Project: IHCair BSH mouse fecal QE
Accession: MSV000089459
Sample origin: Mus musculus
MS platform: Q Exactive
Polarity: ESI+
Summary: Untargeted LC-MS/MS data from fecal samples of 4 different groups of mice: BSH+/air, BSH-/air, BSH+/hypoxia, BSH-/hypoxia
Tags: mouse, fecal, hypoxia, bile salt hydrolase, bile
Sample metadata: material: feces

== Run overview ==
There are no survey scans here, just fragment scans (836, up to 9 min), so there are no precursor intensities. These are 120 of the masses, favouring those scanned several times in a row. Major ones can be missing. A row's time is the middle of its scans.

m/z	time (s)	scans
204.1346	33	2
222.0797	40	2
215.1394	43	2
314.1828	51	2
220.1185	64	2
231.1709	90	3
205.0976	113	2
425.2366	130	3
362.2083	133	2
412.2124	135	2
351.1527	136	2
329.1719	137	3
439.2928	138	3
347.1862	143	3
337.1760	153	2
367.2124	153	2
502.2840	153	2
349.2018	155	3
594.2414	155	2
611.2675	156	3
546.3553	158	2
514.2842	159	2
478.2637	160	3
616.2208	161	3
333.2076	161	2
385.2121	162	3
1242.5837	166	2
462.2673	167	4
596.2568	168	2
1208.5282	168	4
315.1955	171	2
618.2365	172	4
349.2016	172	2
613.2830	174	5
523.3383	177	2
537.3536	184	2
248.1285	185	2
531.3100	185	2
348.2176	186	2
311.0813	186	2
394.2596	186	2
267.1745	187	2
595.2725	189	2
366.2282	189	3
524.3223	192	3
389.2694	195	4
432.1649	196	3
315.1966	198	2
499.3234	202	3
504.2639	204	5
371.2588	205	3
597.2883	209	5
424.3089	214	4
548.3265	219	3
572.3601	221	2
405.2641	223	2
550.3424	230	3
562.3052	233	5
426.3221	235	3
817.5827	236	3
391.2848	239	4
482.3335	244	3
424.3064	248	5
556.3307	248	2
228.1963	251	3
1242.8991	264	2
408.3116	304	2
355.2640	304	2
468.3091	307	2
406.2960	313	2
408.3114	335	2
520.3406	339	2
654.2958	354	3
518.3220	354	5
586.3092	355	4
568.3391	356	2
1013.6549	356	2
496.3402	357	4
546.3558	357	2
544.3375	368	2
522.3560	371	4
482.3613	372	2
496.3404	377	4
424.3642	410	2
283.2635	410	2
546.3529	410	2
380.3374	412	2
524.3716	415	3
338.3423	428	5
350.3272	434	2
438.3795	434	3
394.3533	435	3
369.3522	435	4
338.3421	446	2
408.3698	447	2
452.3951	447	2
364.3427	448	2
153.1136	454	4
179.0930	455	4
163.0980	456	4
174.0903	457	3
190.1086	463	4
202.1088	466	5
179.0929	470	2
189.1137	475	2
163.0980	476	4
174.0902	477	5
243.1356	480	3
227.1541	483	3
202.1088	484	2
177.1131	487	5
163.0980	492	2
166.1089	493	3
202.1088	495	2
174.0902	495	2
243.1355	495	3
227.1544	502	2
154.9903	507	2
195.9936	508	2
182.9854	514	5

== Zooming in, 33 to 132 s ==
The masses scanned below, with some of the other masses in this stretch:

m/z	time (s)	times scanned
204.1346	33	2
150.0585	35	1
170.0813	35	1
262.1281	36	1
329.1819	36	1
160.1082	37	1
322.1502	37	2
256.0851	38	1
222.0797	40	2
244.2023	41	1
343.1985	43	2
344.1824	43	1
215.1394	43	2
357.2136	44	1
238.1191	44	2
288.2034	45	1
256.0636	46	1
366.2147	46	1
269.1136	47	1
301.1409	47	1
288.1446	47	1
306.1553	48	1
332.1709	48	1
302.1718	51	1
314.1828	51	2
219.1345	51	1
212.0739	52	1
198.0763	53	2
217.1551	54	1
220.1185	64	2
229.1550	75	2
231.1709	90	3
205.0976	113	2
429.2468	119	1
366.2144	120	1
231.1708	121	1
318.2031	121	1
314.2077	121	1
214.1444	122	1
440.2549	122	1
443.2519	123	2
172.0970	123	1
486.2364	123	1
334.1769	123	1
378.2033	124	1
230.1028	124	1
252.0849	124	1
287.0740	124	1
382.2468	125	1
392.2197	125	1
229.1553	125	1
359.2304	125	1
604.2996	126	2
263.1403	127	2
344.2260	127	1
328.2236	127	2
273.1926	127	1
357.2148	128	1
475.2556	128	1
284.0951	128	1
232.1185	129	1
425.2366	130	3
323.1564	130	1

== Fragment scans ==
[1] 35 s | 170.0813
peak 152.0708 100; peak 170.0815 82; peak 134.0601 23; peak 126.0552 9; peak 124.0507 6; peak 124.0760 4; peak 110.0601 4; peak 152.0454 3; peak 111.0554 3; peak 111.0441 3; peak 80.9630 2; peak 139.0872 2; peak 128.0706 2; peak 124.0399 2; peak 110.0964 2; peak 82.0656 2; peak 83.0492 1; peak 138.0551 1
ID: Likely pyridoxine, Cc1ncc(CO)c(CO)c1O (C8H11NO3, [M+H]+). Estimated probability 0.77.
Fragment ions: 124.0760 = C7H10NO+ (loss of CH2O2); 126.0552 = C6H8NO2+ (loss of C2H4O); 134.0601 = C8H8NO+ (loss of 2 H2O); 152.0708 = C8H10NO2+ (loss of H2O); 170.0815 = C8H12NO3+ precursor
Chance of each structure for C8H11NO3 [M+H]+: pyridoxine, Cc1ncc(CO)c(CO)c1O (77%); none of these (23%)

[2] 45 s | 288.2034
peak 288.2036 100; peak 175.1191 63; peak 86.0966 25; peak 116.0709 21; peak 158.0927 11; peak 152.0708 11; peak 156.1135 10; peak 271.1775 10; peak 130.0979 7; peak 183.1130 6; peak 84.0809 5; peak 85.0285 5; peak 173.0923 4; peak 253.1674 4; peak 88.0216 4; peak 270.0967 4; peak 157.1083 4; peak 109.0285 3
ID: C12H26N5O3+; most likely C12H25N5O3 as [M+H]+. No structure assigned. Estimated probability 0.93.
Fragment ions: 84.0809 = C5H10N+; 85.0285 = C4H5O2+; 86.0966 = C5H12N+; 109.0285 = C6H5O2+; 116.0709 = C5H10NO2+; 130.0979 = C5H12N3O+; 152.0708 = C8H10NO2+; 156.1135 = C7H14N3O+; 157.1083 = C6H13N4O+; 158.0927 = C6H12N3O2+; 173.0923 = C7H13N2O3+; 175.1191 = C6H15N4O2+; 183.1130 = C9H15N2O2+; 253.1674 = C12H21N4O2+ (loss of H2O + NH3); 271.1775 = C12H23N4O3+ (loss of NH3); 288.2036 = C12H26N5O3+ precursor
Chance of each structure for C12H25N5O3 [M+H]+: LR dipeptide, CC(C)CC(N)C(=O)NC(CCCN=C(N)N)C(=O)O (24%); isoleucylarginine, CCC(C)C(N)C(=O)NC(CCCN=C(N)N)C(=O)O (13%); none of these (63%)

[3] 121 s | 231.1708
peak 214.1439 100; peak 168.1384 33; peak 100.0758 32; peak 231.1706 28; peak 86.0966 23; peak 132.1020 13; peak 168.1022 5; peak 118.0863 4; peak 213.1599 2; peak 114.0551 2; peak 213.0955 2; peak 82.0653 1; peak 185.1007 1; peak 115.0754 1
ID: [M+H]+ of C11H22N2O3; a weak lead is 2-(5-aminopentanoylamino)-4-methylpentanoic acid, CC(C)CC(NC(=O)CCCCN)C(=O)O or something close to it. Estimated probability 0.64.
Fragment ions: 86.0966 = C5H12N+; 100.0758 = C5H10NO+; 132.1020 = C6H14NO2+ (loss of C5H9NO); 168.1022 = C9H14NO2+; 168.1384 = C10H18NO+ (loss of CH5NO2); 214.1439 = C11H20NO3+ (loss of NH3); 231.1706 = C11H23N2O3+ precursor

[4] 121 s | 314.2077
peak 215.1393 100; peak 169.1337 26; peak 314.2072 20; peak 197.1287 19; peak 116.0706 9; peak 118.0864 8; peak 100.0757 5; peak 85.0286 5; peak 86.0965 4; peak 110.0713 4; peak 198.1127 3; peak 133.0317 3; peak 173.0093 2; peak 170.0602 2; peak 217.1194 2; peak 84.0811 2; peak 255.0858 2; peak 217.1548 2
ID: [M+H]+ of C15H27N3O4; a weak lead is Val-Pro-Val, CC(C)C(N)C(=O)N1CCCC1C(=O)NC(C(=O)O)C(C)C or something close to it. Estimated probability 0.69.
Fragment ions: 85.0286 = C4H5O2+; 86.0965 = C5H12N+; 100.0757 = C5H10NO+; 110.0713 = C5H8N3+; 116.0706 = C5H10NO2+; 118.0864 = C5H12NO2+; 169.1337 = C9H17N2O+; 197.1287 = C10H17N2O2+; 215.1393 = C10H19N2O3+ (loss of C5H9NO); 314.2072 = C15H28N3O4+ precursor

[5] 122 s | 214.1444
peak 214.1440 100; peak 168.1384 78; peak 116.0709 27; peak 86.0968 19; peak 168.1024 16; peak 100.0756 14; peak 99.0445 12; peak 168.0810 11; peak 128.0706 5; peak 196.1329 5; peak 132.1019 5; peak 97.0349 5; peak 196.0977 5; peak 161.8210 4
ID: Appears at about the same time as scan 3, and together they fit one molecule, C11H22N2O3, as [M+H]+ there and [M+H-NH3]+ here. That would make the ion C11H20NO3+.
Fragment ions: 86.0968 = C5H12N+; 99.0445 = C5H7O2+; 100.0756 = C5H10NO+; 116.0709 = C5H10NO2+ (loss of C6H10O); 128.0706 = C6H10NO2+ (loss of C5H10O); 132.1019 = C6H14NO2+ (loss of C5H6O); 168.1024 = C9H14NO2+ (loss of C2H6O); 168.1384 = C10H18NO+ (loss of CH2O2); 196.1329 = C11H18NO2+ (loss of H2O); 214.1440 = C11H20NO3+ precursor

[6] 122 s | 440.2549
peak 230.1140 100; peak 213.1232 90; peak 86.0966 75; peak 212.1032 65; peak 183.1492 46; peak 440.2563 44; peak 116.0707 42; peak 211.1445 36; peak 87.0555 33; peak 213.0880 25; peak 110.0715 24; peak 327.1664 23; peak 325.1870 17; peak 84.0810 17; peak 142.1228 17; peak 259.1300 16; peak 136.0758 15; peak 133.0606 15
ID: Tentative formulas, best first: C25H34N3O4+, score 0.67. If right, neutral C25H33N3O4, [M+H]+. Under C25H34N3O4+: fragment formulas: 230.1140 C9H16N3O4+, 213.1232 C10H17N2O3+, 213.0880 C9H13N2O4+, 212.1032 C9H14N3O3+, 211.1445 C11H19N2O2+, 183.1492 C10H19N2O+, 142.1228 C8H16NO+, 136.0758 C8H10NO+, 133.0606 C4H9N2O3+, 116.0707 C5H10NO2+, 110.0715 C5H8N3+, 87.0555 C3H7N2O+, 86.0966 C5H12N+, 84.0810 C5H10N+.

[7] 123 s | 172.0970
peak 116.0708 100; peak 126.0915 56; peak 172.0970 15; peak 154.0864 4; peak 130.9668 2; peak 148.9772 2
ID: Likely 1-propanoylproline, CCC(=O)N1CCCC1C(=O)O (C8H13NO3, [M+H]+). Estimated probability 0.75. Class: Carboxylic acids and derivatives.
Fragment ions: 116.0708 = C5H10NO2+ (piece *N1CCCC1C(=O)O); 126.0915 = C7H12NO+ (loss of CH2O2); 154.0864 = C8H12NO2+ (loss of H2O); 172.0970 = C8H14NO3+ precursor
Chance of each structure for C8H13NO3 [M+H]+: 1-propanoylproline, CCC(=O)N1CCCC1C(=O)O (75%); none of these (25%)

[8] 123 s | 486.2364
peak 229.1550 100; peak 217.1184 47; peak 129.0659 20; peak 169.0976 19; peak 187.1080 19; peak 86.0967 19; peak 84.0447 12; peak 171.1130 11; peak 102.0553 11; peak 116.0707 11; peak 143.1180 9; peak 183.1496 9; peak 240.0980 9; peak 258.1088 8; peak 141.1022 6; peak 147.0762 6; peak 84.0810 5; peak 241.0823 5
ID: Low-mass fragments fit 169.0976 C8H13N2O2+, 147.0762 C5H11N2O3+, 143.1180 C7H15N2O+, 129.0659 C5H9N2O2+, 116.0707 C5H10NO2+, 102.0553 C4H8NO2+, 86.0967 C5H12N+, 84.0810 C5H10N+, 84.0447 C4H6NO+. Commonly read as 86.0967 (leucine or isoleucine immonium), though other structures fit.

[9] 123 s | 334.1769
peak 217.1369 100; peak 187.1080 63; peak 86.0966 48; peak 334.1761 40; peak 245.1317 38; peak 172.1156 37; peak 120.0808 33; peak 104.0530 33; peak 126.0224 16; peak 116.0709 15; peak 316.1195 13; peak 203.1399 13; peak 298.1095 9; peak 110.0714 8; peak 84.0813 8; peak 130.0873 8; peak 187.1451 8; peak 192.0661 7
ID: Best ion formula, uncertain: C17H24N3O4+. A better scan would help confirm this.

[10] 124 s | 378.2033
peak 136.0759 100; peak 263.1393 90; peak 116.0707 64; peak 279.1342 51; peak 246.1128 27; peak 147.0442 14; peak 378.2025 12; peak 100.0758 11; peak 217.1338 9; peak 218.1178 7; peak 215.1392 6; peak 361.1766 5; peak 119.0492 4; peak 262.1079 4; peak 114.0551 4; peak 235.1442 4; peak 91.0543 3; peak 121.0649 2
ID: [M+H]+ of C19H27N3O5; a weak lead is Val-Tyr-Pro, CC(C)C(N)C(=O)NC(Cc1ccc(O)cc1)C(=O)N1CCCC1C(=O)O or something close to it. Estimated probability 0.52. Class: Carboxylic acids and derivatives.
Fragment ions: 100.0758 = C5H10NO+; 114.0551 = C5H8NO2+; 116.0707 = C5H10NO2+; 119.0492 = C8H7O+; 136.0759 = C8H10NO+; 147.0442 = C9H7O2+; 215.1392 = C10H19N2O3+; 217.1338 = C13H17N2O+; 218.1178 = C13H16NO2+; 235.1442 = C13H19N2O2+; 246.1128 = C14H16NO3+; 262.1079 = C14H16NO4+; 263.1393 = C14H19N2O3+; 279.1342 = C14H19N2O4+ (loss of C5H9NO); 361.1766 = C19H25N2O5+ (loss of NH3); 378.2025 = C19H28N3O5+ precursor
Chance of each structure for C19H27N3O5 [M+H]+: Val-Tyr-Pro, CC(C)C(N)C(=O)NC(Cc1ccc(O)cc1)C(=O)N1CCCC1C(=O)O (13%); NCCCCC(=O)NC(Cc1ccc(O)cc1)C(=O)N1CCCC1C(=O)O (in silico) (11%); Tyr-Val-Pro, CC(C)C(NC(=O)C(N)Cc1ccc(O)cc1)C(=O)N1CCCC1C(=O)O (7%); none of these (69%)

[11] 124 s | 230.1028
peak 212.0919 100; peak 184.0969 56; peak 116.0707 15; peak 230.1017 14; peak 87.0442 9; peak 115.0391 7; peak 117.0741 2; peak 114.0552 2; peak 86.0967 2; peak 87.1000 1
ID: Likely 1-(4-carboxybutanoyl)pyrrolidine-2-carboxylic acid, O=C(O)CCCC(=O)N1CCCC1C(=O)O (C10H15NO5, [M+H]+). Estimated probability 0.72.
Fragment ions: 87.0442 = C4H7O2+ (piece *CCCC(=O)O); 115.0391 = C5H7O3+ (piece *C(=O)CCCC(=O)O); 116.0707 = C5H10NO2+ (piece *N1CCCC1C(=O)O); 184.0969 = C9H14NO3+ (loss of CH2O2); 212.0919 = C10H14NO4+ (loss of H2O); 230.1017 = C10H16NO5+ precursor
Chance of each structure for C10H15NO5 [M+H]+: 1-(4-carboxybutanoyl)pyrrolidine-2-carboxylic acid, O=C(O)CCCC(=O)N1CCCC1C(=O)O (72%); 1-[(3R)-3-carboxybutanoyl]pyrrolidine-2-carboxylic acid, CC(CC(=O)N1CCCC1C(=O)O)C(=O)O (3%); none of these (25%)

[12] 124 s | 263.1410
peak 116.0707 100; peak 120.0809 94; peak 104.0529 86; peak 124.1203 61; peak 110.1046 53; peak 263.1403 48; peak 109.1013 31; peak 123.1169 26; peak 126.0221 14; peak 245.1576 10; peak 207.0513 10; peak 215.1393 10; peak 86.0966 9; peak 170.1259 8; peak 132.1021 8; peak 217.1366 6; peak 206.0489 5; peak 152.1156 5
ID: Low-mass fragments fit 132.1021 C6H14NO2+, 123.1169 C9H15+, 120.0809 C8H10N+, 116.0707 C5H10NO2+, 109.1013 C8H13+, 86.0966 C5H12N+. Commonly read as 120.0809 (phenylalanine immonium), though other structures fit.

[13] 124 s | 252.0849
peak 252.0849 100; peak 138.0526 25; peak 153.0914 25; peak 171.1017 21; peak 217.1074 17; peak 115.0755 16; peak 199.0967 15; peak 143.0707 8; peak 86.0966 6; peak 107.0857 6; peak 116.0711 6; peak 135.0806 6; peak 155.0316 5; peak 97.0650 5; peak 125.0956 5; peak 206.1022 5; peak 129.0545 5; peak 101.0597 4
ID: Appears at about the same time as scan 11, and the two masses fit one molecule, C10H15NO5, as [M+H]+ there and [M+Na]+ here. Tentatively 1-(4-carboxybutanoyl)pyrrolidine-2-carboxylic acid, O=C(O)CCCC(=O)N1CCCC1C(=O)O (C10H15NO5, [M+Na]+). This ion alone may not settle the call. Estimated probability 0.67.
Fragment ions: 86.0966 = C5H12N+; 97.0650 = C6H9O+; 101.0597 = C5H9O2+; 107.0857 = C8H11+; 115.0755 = C6H11O2+; 116.0711 = C5H10NO2+; 125.0956 = C8H13O+; 129.0545 = C6H9O3+; 135.0806 = C9H11O+; 138.0526 = C5H9NNaO2+; 143.0707 = C7H11O3+; 153.0914 = C9H13O2+ (loss of CH2NNaO3); 155.0316 = C5H8NaO4+ (loss of C5H7NO); 171.1017 = C9H15O3+ (loss of CNNaO2); 199.0967 = C10H15O4+ (loss of NNaO); 252.0849 = C10H15NNaO5+ precursor

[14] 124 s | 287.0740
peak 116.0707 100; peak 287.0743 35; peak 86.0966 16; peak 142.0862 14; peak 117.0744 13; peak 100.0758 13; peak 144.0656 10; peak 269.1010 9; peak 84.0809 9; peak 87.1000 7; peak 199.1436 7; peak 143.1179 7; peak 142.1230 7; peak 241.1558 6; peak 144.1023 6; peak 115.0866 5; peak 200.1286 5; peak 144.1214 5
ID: Low-mass fragments fit 144.0656 C6H10NO3+, 116.0707 C5H10NO2+, 100.0758 C5H10NO+, 86.0966 C5H12N+, 84.0809 C5H10N+. Commonly read as 86.0966 (leucine or isoleucine immonium), though other structures fit.

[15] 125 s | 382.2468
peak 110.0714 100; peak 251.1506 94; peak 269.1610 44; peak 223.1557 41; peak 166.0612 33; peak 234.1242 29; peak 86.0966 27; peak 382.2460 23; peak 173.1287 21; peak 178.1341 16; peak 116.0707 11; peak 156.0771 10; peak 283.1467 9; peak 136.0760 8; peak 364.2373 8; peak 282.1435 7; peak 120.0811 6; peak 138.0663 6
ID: [M+H]+ of C18H31N5O4; a weak lead is CCC(C)C(N)C(=O)NC(Cc1cnc[nH]1)C(=O)NC(CC(C)C)C(=O)O or something close to it. Estimated probability 0.52.
Fragment ions: 86.0966 = C5H12N+; 110.0714 = C5H8N3+; 116.0707 = C5H10NO2+; 120.0811 = C8H10N+; 136.0760 = C8H10NO+; 138.0663 = C6H8N3O+; 156.0771 = C6H10N3O2+; 166.0612 = C7H8N3O2+; 173.1287 = C8H17N2O2+; 178.1341 = C10H16N3+; 223.1557 = C11H19N4O+; 234.1242 = C12H16N3O2+; 251.1506 = C12H19N4O2+; 269.1610 = C12H21N4O3+; 382.2460 = C18H32N5O4+ precursor

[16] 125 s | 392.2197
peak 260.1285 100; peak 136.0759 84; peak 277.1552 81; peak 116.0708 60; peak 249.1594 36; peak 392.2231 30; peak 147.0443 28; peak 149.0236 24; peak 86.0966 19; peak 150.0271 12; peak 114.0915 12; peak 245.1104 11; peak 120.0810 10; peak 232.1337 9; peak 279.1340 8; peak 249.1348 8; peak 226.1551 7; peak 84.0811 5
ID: [M+H]+ of C20H29N3O5; a weak lead is Leu-Tyr-Pro, CC(C)CC(N)C(=O)NC(Cc1ccc(O)cc1)C(=O)N1CCCC1C(=O)O or something close to it. Estimated probability 0.51.
Fragment ions: 84.0811 = C5H10N+; 86.0966 = C5H12N+; 114.0915 = C6H12NO+; 116.0708 = C5H10NO2+; 120.0810 = C8H10N+; 136.0759 = C8H10NO+; 147.0443 = C9H7O2+; 149.0236 = C8H5O3+; 226.1551 = C11H20N3O2+; 232.1337 = C14H18NO2+; 249.1594 = C14H21N2O2+; 260.1285 = C15H18NO3+; 277.1552 = C15H21N2O3+; 279.1340 = C14H19N2O4+; 392.2231 = C20H30N3O5+ precursor
Chance of each structure for C20H29N3O5 [M+H]+: Leu-Tyr-Pro, CC(C)CC(N)C(=O)NC(Cc1ccc(O)cc1)C(=O)N1CCCC1C(=O)O (8%); Ile-Tyr-Pro, CCC(C)C(N)C(=O)NC(Cc1ccc(O)cc1)C(=O)N1CCCC1C(=O)O (5%); Tyr-Ile-Pro, CCC(C)C(NC(=O)C(N)Cc1ccc(O)cc1)C(=O)N1CCCC1C(=O)O (4%); Tyr-Leu-Pro, CC(C)CC(NC(=O)C(N)Cc1ccc(O)cc1)C(=O)N1CCCC1C(=O)O (4%); NCCCCCC(=O)NC(Cc1ccc(O)cc1)C(=O)N1CCCC1C(=O)O (in silico) (3%); none of these (76%)

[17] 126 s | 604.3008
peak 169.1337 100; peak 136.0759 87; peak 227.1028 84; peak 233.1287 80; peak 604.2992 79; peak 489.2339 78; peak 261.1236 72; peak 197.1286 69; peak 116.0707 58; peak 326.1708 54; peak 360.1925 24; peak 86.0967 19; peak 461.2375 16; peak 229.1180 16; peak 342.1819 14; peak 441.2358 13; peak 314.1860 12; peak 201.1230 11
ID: [M+H]+ of C29H41N5O9; probably beta-casochemotide-1, CC(C)C(NC(=O)C1CCCN1C(=O)C(N)Cc1ccc(O)cc1)C(=O)NC(CCC(=O)O)C(=O)N1CCCC1C(=O)O or a near isomer. Estimated probability 0.78.
Fragment ions: 86.0967 = C5H12N+; 116.0707 = C5H10NO2+; 136.0759 = C8H10NO+; 169.1337 = C9H17N2O+; 197.1286 = C10H17N2O2+; 201.1230 = C9H17N2O3+; 227.1028 = C10H15N2O4+; 229.1180 = C10H17N2O4+; 233.1287 = C13H17N2O2+; 261.1236 = C14H17N2O3+; 314.1860 = C18H24N3O2+; 326.1708 = C15H24N3O5+; 342.1819 = C19H24N3O3+; 360.1925 = C19H26N3O4+; 441.2358 = C20H33N4O7+; 461.2375 = C20H35N3O9+•; 489.2339 = C24H33N4O7+; 604.2992 = C29H42N5O9+ precursor

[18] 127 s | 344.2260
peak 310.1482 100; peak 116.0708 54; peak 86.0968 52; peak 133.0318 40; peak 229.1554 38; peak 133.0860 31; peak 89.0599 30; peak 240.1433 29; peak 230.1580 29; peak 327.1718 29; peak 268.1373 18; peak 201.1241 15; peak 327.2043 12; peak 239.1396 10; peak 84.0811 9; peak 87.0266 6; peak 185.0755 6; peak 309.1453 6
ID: Low-mass fragments fit 133.0860 C6H13O3+, 116.0708 C5H10NO2+, 89.0599 C4H9O2+, 86.0968 C5H12N+, 84.0811 C5H10N+. Commonly read as 133.0860 (polyethylene glycol unit), 89.0599 (polyethylene glycol unit), 86.0968 (leucine or isoleucine immonium), though other structures fit.

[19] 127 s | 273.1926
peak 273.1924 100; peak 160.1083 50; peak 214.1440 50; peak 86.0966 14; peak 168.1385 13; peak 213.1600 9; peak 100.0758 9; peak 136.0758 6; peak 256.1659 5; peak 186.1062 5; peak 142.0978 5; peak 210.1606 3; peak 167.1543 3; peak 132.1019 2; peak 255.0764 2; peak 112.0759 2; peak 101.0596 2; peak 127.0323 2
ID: C12H25N4O3+; most likely C12H24N4O3 as [M+H]+. No structure assigned. Estimated probability 0.96. Class: Carboxylic acids and derivatives.
Fragment ions: 86.0966 = C5H12N+; 100.0758 = C5H10NO+; 132.1019 = C6H14NO2+; 136.0758 = C8H10NO+; 142.0978 = C6H12N3O+; 160.1083 = C6H14N3O2+; 167.1543 = C10H19N2+; 168.1385 = C10H18NO+; 210.1606 = C11H20N3O+ (loss of CH5NO2); 213.1600 = C11H21N2O2+ (loss of CH4N2O); 214.1440 = C11H20NO3+ (loss of CH5N3); 256.1659 = C12H22N3O3+ (loss of NH3); 273.1924 = C12H25N4O3+ precursor
Chance of each structure for C12H24N4O3 [M+H]+: CCC(C)C(NC(=O)CCCCNC(=N)N)C(=O)O (in silico) (18%); CC(C)CC(NC(=O)CCCCNC(=N)N)C(=O)O (in silico) (4%); none of these (78%)

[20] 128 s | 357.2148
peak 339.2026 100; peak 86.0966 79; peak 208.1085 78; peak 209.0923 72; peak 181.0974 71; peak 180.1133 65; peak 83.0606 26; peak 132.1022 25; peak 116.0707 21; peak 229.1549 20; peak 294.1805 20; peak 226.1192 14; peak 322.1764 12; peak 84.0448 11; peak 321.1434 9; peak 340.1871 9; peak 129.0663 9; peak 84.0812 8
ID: C16H29N4O5+; most likely C16H28N4O5 as [M+H]+. No structure assigned. Estimated probability 0.97.
Fragment ions: 83.0606 = C4H7N2+; 84.0448 = C4H6NO+; 84.0812 = C5H10N+; 86.0966 = C5H12N+; 116.0707 = C5H10NO2+; 129.0663 = C5H9N2O2+; 132.1022 = C6H14NO2+; 180.1133 = C9H14N3O+; 181.0974 = C9H13N2O2+; 208.1085 = C10H14N3O2+; 209.0923 = C10H13N2O3+; 226.1192 = C10H16N3O3+; 229.1549 = C11H21N2O3+; 294.1805 = C15H24N3O3+ (loss of CH5NO2); 322.1764 = C16H24N3O4+ (loss of H2O + NH3); 339.2026 = C16H27N4O4+ (loss of H2O); 340.1871 = C16H26N3O5+ (loss of NH3)
Chance of each structure for C16H28N4O5 [M+H]+: Gln-Pro-Leu, CC(C)CC(NC(=O)C1CCCN1C(=O)C(N)CCC(N)=O)C(=O)O (18%); Gln-Pro-Ile, CCC(C)C(NC(=O)C1CCCN1C(=O)C(N)CCC(N)=O)C(=O)O (15%); none of these (67%)

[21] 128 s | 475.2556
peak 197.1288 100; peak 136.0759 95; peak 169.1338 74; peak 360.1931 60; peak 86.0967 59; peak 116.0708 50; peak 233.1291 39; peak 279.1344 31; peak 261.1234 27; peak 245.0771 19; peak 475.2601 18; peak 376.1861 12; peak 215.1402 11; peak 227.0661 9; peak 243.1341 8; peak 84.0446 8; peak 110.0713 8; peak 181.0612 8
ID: C24H35N4O6+; most likely C24H34N4O6 as [M+H]+. No structure assigned. A better scan would help confirm this. Estimated probability 0.91.
Fragment ions: 84.0446 = C4H6NO+; 86.0967 = C5H12N+; 110.0713 = C5H8N3+; 116.0708 = C5H10NO2+; 136.0759 = C8H10NO+; 169.1338 = C9H17N2O+; 181.0612 = C8H9N2O3+; 197.1288 = C10H17N2O2+; 215.1402 = C10H19N2O3+; 227.0661 = C9H11N2O5+; 233.1291 = C13H17N2O2+; 243.1341 = C11H19N2O4+; 245.0771 = C9H13N2O6+; 261.1234 = C14H17N2O3+; 279.1344 = C14H19N2O4+; 360.1931 = C19H26N3O4+; 376.1861 = C19H26N3O5+ (loss of C5H9NO); 475.2601 = C24H35N4O6+ precursor
Chance of each structure for C24H34N4O6 [M+H]+: CC(C)C(N)C(=O)N1CCCC1C(=O)NC(Cc1ccc(O)cc1)C(=O)N1CCCC1C(=O)O (in silico) (14%); none of these (86%)

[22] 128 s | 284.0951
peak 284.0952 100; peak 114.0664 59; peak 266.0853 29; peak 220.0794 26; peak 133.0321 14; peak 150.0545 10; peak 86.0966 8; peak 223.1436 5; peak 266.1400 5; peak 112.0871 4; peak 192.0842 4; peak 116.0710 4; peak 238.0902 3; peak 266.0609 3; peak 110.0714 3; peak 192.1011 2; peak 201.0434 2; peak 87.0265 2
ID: Precursor loses H2O to 266.0853, CH2O2 + H2O to 220.0794. Low-mass fragments fit 116.0710 C5H10NO2+, 114.0664 C4H8N3O+, 86.0966 C5H12N+.

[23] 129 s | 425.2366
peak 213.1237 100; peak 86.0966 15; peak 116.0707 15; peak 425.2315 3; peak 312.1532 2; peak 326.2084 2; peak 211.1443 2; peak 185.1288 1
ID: Possibly a dimer of the ion at 213.1237. Low-mass fragments fit 116.0707 C5H10NO2+, 86.0966 C5H12N+. Commonly read as 86.0966 (leucine or isoleucine immonium), though other structures fit.

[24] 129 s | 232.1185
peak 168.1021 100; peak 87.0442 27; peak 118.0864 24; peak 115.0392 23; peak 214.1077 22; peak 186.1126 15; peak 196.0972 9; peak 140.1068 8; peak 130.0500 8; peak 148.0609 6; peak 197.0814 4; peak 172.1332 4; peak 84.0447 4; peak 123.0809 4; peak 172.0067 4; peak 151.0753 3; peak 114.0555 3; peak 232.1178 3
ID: Likely CC(C)C(NC(=O)CCCC(=O)O)C(=O)O (C10H17NO5, [M+H]+). Estimated probability 0.79.
Fragment ions: 87.0442 = C4H7O2+ (piece *CCCC(=O)O); 115.0392 = C5H7O3+ (piece *C(=O)CCCC(=O)O); 118.0864 = C5H12NO2+ (piece *NC(C(=O)O)C(C)C); 130.0500 = C5H8NO3+ (piece *NC(=O)CCCC(=O)O); 140.1068 = C8H14NO+ (loss of C2H4O4); 148.0609 = C5H10NO4+ (loss of C5H8O); 168.1021 = C9H14NO2+ (loss of CH2O2 + H2O); 186.1126 = C9H16NO3+ (loss of CH2O2); 196.0972 = C10H14NO3+ (loss of 2 H2O); 197.0814 = C10H13O4+ (loss of H2O + NH3); 214.1077 = C10H16NO4+ (loss of H2O); 232.1178 = C10H18NO5+ precursor
Chance of each structure for C10H17NO5 [M+H]+: CC(C)C(NC(=O)CCCC(=O)O)C(=O)O (79%); none of these (21%)

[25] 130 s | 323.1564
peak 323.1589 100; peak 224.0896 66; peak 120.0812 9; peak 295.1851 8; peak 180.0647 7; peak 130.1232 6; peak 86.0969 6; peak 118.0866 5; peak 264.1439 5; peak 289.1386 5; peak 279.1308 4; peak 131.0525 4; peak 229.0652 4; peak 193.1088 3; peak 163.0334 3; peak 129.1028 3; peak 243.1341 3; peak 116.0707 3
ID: Low-mass fragments fit 130.1232 C7H16NO+, 120.0812 C8H10N+, 118.0866 C5H12NO2+, 86.0969 C5H12N+.

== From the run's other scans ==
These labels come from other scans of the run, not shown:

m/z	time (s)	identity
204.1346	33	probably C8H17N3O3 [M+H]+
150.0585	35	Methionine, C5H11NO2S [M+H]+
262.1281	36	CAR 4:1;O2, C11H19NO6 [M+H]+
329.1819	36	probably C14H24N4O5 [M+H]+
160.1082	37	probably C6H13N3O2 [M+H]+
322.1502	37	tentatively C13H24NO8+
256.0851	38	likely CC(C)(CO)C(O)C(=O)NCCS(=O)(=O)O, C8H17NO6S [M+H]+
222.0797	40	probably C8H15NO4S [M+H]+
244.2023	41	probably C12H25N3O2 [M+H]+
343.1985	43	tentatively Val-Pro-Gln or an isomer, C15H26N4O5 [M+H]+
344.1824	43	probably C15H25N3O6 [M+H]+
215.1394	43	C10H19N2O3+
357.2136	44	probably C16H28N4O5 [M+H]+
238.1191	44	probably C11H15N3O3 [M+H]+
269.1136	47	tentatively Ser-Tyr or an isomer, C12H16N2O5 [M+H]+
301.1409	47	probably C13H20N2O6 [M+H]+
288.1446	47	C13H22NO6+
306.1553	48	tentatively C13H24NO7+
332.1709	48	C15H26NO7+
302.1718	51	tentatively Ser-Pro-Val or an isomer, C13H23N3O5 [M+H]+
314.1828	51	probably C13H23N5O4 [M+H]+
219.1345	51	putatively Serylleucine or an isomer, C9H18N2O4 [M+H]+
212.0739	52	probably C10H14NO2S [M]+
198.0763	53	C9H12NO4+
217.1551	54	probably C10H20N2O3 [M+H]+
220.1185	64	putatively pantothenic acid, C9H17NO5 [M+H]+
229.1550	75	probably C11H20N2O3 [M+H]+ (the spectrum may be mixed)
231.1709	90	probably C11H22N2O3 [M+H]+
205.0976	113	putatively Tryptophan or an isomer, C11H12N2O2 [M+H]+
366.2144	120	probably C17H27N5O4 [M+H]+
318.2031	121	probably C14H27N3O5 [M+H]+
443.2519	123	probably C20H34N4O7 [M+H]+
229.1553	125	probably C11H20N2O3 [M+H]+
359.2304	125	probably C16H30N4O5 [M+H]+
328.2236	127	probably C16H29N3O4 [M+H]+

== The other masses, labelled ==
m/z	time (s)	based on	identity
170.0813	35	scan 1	likely pyridoxine, C8H11NO3 [M+H]+
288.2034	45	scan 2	probably C12H25N5O3 [M+H]+
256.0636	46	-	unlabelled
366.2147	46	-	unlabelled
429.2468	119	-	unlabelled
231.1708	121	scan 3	tentatively 2-(5-aminopentanoylamino)-4-methylpentanoic acid or an isomer, C11H22N2O3 [M+H]+
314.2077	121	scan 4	tentatively Val-Pro-Val or an isomer, C15H27N3O4 [M+H]+
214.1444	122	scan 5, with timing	probably [M+H-NH3]+ of the molecule that gives 231.1708 (C11H22N2O3)
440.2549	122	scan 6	unlabelled
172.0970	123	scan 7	likely 1-propanoylproline, C8H13NO3 [M+H]+
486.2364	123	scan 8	unlabelled
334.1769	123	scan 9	tentatively C17H24N3O4+
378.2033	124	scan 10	tentatively Val-Tyr-Pro or an isomer, C19H27N3O5 [M+H]+
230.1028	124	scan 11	likely 1-(4-carboxybutanoyl)pyrrolidine-2-carboxylic acid, C10H15NO5 [M+H]+
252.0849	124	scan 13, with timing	probably [M+Na]+ of the molecule that gives 230.1028 (C10H15NO5)
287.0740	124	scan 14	unlabelled
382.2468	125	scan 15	tentatively CCC(C)C(N)C(=O)NC(Cc1cnc[nH]1)C(=O)NC(CC(C)C)C(=O)O or an isomer, C18H31N5O4 [M+H]+
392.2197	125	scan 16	tentatively Leu-Tyr-Pro or an isomer, C20H29N3O5 [M+H]+
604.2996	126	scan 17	likely beta-casochemotide-1 or an isomer, C29H41N5O9 [M+H]+
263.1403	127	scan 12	unlabelled
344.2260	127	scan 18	unlabelled
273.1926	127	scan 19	probably C12H24N4O3 [M+H]+
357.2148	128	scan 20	probably C16H28N4O5 [M+H]+
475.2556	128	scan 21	probably C24H34N4O6 [M+H]+
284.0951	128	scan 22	unlabelled
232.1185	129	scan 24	likely CC(C)C(NC(=O)CCCC(=O)O)C(=O)O, C10H17NO5 [M+H]+
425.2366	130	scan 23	unlabelled
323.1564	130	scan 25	unlabelled

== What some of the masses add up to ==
- At 121 s, 2 masses probably come from one molecule, tentatively 2-(5-aminopentanoylamino)-4-methylpentanoic acid or an isomer (C11H22N2O3): 231.1708 [M+H]+ and 214.1444 [M+H-NH3]+.
- At 124 s, 2 masses probably come from one molecule, likely 1-(4-carboxybutanoyl)pyrrolidine-2-carboxylic acid (C10H15NO5): 230.1028 [M+H]+ and 252.0849 [M+Na]+.